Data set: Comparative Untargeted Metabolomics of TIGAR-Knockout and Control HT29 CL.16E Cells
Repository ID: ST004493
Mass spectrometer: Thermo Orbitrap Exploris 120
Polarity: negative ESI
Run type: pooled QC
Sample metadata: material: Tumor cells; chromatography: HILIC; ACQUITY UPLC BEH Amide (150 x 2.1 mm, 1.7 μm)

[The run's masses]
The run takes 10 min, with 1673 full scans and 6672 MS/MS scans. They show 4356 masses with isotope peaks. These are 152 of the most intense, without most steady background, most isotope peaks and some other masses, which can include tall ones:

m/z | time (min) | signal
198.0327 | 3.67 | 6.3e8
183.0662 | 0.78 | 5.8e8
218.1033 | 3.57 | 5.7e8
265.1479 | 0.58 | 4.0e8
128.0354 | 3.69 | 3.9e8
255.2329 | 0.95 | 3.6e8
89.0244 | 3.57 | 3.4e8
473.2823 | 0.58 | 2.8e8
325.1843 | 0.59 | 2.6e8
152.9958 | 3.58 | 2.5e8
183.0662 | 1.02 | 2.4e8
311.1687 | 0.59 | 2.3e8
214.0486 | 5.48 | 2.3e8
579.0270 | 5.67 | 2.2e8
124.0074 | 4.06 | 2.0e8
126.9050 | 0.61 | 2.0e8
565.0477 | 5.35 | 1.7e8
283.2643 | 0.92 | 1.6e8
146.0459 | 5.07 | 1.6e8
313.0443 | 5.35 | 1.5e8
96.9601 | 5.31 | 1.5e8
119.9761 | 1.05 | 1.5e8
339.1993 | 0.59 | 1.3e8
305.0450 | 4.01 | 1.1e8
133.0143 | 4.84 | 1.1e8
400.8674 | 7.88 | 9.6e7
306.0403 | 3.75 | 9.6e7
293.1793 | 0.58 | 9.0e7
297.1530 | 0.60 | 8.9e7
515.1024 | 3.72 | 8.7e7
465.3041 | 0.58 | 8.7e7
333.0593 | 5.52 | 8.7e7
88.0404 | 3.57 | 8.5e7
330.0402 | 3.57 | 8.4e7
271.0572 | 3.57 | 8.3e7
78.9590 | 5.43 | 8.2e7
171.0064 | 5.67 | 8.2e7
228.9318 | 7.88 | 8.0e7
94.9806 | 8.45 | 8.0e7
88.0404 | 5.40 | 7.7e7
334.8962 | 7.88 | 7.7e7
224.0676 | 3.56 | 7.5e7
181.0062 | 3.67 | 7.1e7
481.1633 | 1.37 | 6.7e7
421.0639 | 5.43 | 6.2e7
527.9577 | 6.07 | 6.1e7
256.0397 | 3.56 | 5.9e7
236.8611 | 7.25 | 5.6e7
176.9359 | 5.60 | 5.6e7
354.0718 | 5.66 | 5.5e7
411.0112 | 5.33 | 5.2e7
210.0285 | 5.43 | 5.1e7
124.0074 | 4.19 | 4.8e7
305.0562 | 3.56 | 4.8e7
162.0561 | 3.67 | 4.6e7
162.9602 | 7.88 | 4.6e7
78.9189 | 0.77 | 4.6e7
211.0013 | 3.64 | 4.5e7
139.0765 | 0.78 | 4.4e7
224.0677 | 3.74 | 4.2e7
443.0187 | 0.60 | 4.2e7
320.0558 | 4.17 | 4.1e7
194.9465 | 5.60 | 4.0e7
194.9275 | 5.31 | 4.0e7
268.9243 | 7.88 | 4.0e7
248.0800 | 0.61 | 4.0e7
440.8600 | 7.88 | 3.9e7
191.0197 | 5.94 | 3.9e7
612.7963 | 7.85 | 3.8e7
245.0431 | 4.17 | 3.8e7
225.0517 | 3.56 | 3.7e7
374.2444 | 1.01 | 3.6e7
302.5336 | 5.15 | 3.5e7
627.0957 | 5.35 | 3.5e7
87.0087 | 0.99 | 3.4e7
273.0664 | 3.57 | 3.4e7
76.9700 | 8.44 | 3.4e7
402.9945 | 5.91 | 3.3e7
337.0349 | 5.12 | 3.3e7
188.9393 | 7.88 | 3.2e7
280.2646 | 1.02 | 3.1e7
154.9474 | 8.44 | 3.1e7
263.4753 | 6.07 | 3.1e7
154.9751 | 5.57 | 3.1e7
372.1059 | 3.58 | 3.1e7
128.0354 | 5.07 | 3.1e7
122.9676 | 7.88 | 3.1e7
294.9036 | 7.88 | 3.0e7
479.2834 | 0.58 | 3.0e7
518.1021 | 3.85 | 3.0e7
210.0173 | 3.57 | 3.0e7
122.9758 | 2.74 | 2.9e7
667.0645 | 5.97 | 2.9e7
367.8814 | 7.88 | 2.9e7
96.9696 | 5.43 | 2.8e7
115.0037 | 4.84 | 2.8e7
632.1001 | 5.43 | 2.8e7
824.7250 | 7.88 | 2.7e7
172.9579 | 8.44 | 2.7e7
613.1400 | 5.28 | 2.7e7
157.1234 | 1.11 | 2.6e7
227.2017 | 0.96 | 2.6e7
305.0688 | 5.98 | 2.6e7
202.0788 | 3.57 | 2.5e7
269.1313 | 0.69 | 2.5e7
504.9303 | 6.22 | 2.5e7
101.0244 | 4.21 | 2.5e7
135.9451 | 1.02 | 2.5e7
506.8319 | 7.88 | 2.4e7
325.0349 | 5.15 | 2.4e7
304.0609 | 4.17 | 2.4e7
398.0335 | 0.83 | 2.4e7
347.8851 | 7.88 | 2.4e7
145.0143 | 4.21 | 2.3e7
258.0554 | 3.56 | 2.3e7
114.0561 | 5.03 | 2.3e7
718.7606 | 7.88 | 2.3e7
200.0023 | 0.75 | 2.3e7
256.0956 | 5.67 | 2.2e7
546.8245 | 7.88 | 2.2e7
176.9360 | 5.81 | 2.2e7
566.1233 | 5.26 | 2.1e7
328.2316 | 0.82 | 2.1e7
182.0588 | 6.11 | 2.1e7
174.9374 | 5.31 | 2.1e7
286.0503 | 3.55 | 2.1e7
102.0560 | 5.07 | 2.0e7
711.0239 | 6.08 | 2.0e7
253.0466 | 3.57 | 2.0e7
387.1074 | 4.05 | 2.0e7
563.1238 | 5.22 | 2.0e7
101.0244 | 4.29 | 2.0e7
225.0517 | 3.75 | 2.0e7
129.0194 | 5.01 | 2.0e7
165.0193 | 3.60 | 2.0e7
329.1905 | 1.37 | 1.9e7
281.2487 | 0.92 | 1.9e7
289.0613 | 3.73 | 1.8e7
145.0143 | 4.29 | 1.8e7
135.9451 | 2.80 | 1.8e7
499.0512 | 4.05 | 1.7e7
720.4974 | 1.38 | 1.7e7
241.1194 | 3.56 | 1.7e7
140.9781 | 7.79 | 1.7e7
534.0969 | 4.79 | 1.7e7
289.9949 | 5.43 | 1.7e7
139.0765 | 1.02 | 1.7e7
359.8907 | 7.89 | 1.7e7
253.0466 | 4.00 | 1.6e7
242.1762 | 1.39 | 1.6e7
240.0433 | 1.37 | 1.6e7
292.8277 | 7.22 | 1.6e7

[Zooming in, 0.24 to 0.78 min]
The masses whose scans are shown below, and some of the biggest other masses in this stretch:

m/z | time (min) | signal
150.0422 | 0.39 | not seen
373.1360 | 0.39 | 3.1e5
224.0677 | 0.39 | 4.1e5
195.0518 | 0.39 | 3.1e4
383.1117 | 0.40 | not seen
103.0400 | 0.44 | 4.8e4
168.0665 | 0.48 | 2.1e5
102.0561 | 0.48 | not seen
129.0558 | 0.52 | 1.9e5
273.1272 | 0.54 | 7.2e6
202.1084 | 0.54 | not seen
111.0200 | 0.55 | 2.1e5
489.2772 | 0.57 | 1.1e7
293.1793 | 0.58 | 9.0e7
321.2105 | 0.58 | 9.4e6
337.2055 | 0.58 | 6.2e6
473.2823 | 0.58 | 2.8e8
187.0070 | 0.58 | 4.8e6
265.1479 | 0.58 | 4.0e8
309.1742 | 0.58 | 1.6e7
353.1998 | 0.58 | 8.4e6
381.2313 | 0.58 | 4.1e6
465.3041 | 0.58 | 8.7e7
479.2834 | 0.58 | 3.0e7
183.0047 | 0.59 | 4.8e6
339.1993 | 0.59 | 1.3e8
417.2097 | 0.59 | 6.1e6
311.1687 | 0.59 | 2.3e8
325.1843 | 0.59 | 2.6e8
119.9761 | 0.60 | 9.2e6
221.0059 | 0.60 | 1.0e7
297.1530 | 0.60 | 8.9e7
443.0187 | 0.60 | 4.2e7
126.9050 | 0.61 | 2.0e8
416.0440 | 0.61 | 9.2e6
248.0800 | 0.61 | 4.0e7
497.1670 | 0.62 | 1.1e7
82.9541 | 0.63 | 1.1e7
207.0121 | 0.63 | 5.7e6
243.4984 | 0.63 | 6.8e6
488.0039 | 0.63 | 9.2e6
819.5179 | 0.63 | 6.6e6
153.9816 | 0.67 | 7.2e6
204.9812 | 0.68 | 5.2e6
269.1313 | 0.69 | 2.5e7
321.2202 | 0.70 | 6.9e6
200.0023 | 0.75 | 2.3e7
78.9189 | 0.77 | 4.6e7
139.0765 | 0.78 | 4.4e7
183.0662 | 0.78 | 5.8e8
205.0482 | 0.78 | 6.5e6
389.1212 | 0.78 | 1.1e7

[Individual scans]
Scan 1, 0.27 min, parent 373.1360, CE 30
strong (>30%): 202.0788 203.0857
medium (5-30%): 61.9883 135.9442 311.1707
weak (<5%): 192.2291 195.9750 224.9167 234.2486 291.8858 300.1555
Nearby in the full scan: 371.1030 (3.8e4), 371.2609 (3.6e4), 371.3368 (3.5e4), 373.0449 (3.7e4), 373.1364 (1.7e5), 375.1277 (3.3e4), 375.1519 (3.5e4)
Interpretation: Candidate ion formulas, none certain: C17H26ClN2O3S-, score 0.15.

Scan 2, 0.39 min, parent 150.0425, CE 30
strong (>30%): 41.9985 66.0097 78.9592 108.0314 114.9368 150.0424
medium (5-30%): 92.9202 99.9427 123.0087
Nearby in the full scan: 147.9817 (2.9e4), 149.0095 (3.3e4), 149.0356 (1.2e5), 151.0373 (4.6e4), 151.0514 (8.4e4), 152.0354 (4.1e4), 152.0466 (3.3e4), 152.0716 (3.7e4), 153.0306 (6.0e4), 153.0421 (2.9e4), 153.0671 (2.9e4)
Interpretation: Ion C5H4N5O-, likely [M-H]- of C5H5N5O; structure open. Some main peaks are unassigned, so the spectrum may be mixed.

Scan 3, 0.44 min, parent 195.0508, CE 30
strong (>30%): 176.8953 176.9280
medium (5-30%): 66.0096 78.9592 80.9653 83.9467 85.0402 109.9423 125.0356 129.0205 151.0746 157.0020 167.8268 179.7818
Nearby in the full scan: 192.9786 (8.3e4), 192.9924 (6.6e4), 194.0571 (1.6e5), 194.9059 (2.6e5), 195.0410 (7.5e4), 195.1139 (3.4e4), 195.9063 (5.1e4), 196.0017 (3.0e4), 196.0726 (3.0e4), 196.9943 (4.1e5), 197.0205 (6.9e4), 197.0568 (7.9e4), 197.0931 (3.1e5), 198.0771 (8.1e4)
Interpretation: Tentative composition C6H11O7-. This spectrum alone may not be enough to confirm it.

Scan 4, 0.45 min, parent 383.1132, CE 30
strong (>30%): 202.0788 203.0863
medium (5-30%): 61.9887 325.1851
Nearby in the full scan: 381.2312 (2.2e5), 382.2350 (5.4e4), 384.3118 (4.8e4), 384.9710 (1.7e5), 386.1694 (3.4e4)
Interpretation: Candidate ion formulas, none certain: C21H19O7-, score 0.89. The first would be C21H20O7 as [M-H]-.

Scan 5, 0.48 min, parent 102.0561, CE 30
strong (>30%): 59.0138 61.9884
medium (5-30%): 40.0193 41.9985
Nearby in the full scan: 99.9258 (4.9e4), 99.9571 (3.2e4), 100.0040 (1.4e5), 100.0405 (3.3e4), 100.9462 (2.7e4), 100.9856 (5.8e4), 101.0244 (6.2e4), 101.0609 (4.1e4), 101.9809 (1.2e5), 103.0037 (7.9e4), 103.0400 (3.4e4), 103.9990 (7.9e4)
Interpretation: Ion formula C4H8NO2-; adduct and structure open. Some main peaks are unassigned, so the spectrum may be mixed.

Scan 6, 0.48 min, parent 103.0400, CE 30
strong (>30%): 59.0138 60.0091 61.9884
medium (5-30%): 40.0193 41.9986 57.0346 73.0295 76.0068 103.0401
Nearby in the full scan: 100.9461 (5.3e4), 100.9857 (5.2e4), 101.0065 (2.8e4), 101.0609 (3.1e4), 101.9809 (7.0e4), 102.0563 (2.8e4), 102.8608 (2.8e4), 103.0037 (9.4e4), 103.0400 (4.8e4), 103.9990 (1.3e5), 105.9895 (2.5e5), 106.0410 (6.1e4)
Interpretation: Ion formula C4H7O3-; adduct and structure open.

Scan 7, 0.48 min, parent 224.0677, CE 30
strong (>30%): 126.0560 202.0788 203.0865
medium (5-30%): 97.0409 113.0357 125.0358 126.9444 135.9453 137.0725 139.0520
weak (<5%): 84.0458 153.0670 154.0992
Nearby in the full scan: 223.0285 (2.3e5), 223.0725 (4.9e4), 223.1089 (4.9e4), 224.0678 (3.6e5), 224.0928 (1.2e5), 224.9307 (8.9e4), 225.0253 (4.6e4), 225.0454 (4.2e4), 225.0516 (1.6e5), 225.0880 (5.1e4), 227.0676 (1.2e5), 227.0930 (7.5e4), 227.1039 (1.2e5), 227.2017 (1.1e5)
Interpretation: Tentative composition C9H10N3O4-. Some main peaks are unassigned, so the spectrum may be mixed.

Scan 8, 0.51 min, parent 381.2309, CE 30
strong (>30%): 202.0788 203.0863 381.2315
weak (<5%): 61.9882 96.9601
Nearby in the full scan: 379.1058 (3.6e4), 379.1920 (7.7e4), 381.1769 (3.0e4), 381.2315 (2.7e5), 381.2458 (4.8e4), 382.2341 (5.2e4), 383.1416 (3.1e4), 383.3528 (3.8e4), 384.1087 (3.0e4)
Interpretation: Tentative composition C18H37O6S-. This ion alone may not settle the call.

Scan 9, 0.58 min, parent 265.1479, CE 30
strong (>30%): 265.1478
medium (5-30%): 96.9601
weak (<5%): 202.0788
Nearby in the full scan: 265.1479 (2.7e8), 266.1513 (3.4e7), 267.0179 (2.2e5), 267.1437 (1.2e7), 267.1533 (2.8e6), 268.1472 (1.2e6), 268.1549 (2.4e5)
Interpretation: Ion C12H25O4S-, likely [M-H]- of C12H26O4S; structure open.

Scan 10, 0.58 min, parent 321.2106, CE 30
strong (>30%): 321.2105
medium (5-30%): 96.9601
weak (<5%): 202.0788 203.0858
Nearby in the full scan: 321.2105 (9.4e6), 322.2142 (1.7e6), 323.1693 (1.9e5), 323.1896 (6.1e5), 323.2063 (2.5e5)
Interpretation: Ion C16H33O4S-, likely [M-H]- of C16H34O4S; structure open.

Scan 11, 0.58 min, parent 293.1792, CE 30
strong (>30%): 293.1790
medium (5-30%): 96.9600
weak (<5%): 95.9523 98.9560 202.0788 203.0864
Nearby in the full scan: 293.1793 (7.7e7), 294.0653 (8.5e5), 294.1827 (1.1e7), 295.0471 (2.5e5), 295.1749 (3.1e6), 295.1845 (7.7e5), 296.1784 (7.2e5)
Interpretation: Ion C14H29O4S-, likely [M-H]- of C14H30O4S; structure open.
Candidates for C14H30O4S [M-H]-, with the chance of each: Myristyl sulfate, CCCCCCCCCCCCCCOS(=O)(=O)O: 0.34; sodium-tetradecyl-sulfate, CCCCC(CC)CCC(CC(C)C)OS(=O)(=O)O: 0.08; none of these: 0.58

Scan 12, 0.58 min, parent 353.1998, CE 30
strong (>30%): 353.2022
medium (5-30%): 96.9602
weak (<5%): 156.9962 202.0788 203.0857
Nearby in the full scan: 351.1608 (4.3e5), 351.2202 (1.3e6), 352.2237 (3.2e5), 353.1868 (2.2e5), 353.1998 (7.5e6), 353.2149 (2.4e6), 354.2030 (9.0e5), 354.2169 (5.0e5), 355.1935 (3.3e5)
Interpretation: Appears at about the same time as scan 11, and together they fit one molecule, C14H30O4S, as [M-H]- there and [M+CH3COO]- here. That would make the ion C16H33O6S-.

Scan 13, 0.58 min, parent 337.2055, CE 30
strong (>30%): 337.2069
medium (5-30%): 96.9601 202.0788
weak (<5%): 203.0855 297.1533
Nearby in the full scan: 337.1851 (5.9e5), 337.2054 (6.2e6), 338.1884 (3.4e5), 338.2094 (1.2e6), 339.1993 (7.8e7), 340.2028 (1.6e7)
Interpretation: Likely metal adduct ion.

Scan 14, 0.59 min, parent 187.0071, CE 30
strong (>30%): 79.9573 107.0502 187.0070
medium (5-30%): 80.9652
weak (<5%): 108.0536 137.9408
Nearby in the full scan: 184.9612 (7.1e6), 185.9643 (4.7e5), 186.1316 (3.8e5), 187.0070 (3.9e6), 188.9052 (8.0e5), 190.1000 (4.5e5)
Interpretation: Likely p-Cresol sulfate, Cc1ccc(OS(=O)(=O)O)cc1 (C7H8O4S, [M-H]-). Likely class: Organic sulfuric acids and derivatives.
Candidates for C7H8O4S [M-H]-, with the chance of each: p-Cresol sulfate, Cc1ccc(OS(=O)(=O)O)cc1: 0.73; o-cresol sulfate, Cc1ccccc1OS(=O)(=O)O: 0.05; none of these: 0.22

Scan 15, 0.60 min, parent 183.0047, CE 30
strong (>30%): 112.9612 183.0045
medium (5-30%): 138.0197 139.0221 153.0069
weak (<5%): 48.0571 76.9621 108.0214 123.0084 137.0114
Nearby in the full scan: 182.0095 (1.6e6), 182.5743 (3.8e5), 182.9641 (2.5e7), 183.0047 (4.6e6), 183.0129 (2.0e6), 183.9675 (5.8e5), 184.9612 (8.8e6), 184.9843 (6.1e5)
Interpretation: Ion C6H3N2O5-, likely [M-H]- of C6H4N2O5; structure open. The spectrum may be mixed.

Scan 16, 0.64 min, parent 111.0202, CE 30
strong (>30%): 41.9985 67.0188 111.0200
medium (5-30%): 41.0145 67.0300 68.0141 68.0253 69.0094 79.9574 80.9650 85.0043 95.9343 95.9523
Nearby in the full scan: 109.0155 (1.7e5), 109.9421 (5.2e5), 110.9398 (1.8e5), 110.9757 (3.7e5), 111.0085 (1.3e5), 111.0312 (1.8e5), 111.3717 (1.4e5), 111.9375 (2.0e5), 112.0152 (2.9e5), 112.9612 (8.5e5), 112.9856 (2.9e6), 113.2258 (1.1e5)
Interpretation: Ion C4H3N2O2-, likely [M-H]- of C4H4N2O2; structure open.

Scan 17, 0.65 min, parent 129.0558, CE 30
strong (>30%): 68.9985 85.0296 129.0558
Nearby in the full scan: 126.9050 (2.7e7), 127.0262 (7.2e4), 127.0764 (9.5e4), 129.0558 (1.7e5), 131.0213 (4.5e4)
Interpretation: Ion formula C6H9O3-; adduct and structure open. A better scan would help confirm this.

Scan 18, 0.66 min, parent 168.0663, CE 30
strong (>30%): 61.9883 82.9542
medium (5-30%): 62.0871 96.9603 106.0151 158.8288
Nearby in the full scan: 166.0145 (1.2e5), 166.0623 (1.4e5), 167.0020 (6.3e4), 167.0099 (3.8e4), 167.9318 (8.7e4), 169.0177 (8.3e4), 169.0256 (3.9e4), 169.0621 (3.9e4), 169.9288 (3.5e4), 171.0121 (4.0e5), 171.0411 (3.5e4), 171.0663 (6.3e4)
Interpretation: Tentative composition C8H10NO3-. A better scan would help confirm this. Some main peaks are unassigned, so the spectrum may be mixed.

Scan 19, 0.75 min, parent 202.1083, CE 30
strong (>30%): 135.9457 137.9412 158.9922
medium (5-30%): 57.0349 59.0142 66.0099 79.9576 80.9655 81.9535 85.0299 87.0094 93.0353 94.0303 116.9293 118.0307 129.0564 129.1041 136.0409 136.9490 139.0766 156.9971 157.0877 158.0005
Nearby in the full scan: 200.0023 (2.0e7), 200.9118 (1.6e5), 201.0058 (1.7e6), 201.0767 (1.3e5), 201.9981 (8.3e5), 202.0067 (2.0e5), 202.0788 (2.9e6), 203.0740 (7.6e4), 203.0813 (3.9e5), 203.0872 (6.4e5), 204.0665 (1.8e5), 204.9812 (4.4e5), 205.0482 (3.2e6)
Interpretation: Tentative composition C9H16NO4-. A better scan would help confirm this.

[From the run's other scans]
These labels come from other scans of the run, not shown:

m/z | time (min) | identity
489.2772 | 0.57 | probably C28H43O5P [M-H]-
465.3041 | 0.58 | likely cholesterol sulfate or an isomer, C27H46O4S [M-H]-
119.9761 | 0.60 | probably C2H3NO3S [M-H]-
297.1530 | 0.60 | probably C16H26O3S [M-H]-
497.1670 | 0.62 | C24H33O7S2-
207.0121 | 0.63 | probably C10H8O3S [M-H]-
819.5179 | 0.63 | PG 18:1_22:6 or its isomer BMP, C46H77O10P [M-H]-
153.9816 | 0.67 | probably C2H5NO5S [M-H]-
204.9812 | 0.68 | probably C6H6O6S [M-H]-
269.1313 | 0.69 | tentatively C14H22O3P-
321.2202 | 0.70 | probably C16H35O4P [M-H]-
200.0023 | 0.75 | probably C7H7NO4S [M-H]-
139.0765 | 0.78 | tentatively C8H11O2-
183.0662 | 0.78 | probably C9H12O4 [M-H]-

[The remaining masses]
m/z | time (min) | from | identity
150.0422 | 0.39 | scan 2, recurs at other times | probably C5H5N5O [M-H]- (the spectrum may be mixed) (not in the survey scan, so doubtful) (perhaps background, or a peak's tail)
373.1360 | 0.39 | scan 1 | no label
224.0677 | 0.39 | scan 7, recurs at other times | tentatively C9H10N3O4- (the spectrum may be mixed) (perhaps background, or a peak's tail)
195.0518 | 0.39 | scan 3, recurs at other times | tentatively C6H11O7- (perhaps background, or a peak's tail)
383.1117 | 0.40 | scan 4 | no label
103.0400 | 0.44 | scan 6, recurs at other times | C4H7O3- (perhaps background, or a peak's tail)
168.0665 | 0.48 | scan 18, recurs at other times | tentatively C8H10NO3- (the spectrum may be mixed) (perhaps background, or a peak's tail)
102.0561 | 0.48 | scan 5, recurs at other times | probably C4H8NO2- (the spectrum may be mixed) (not in the survey scan, so doubtful) (perhaps background, or a peak's tail)
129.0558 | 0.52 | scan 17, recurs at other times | probably C6H9O3- (perhaps background, or a peak's tail)
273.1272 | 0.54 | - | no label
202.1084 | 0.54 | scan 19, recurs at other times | tentatively C9H16NO4- (not in the survey scan, so doubtful) (perhaps background, or a peak's tail)
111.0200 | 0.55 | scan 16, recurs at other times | probably C4H4N2O2 [M-H]- (perhaps background, or a peak's tail)
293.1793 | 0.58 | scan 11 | probably C14H30O4S [M-H]-
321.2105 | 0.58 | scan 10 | probably C16H34O4S [M-H]-
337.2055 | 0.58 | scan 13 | probably a metal adduct ion
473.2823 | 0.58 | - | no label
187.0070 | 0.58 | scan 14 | likely p-Cresol sulfate, C7H8O4S [M-H]-
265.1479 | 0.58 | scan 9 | probably C12H26O4S [M-H]-
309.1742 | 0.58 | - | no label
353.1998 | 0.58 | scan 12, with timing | probably [M+CH3COO]- of the molecule that gives 293.1793 (C14H30O4S)
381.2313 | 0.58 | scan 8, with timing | probably [M+CH3COO]- of the molecule that gives 321.2105 (C16H34O4S)
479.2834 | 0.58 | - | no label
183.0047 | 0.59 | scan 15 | probably C6H4N2O5 [M-H]- (the spectrum may be mixed)
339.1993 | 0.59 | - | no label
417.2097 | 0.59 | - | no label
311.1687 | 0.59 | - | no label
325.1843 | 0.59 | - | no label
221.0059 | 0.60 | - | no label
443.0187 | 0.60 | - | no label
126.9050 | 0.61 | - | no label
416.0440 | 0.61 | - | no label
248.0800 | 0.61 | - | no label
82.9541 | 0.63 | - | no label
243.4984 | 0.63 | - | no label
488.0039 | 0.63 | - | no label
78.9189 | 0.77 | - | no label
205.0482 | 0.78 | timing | probably [M+Na-2H]- of the molecule that gives 183.0662 (C9H12O4)
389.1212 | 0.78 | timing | probably [2M+Na-2H]- of the molecule that gives 183.0662 (C9H12O4)

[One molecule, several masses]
- At 0.58 min, 2 masses probably come from one molecule, C14H30O4S: 293.1793 [M-H]- and 353.1998 [M+CH3COO]-.
- At 0.58 min, 2 masses probably come from one molecule, C16H34O4S: 321.2105 [M-H]- and 381.2313 [M+CH3COO]-.
- At 0.78 min, 3 masses probably come from one molecule, C9H12O4: 183.0662 [M-H]-, 205.0482 [M+Na-2H]- and 389.1212 [2M+Na-2H]-.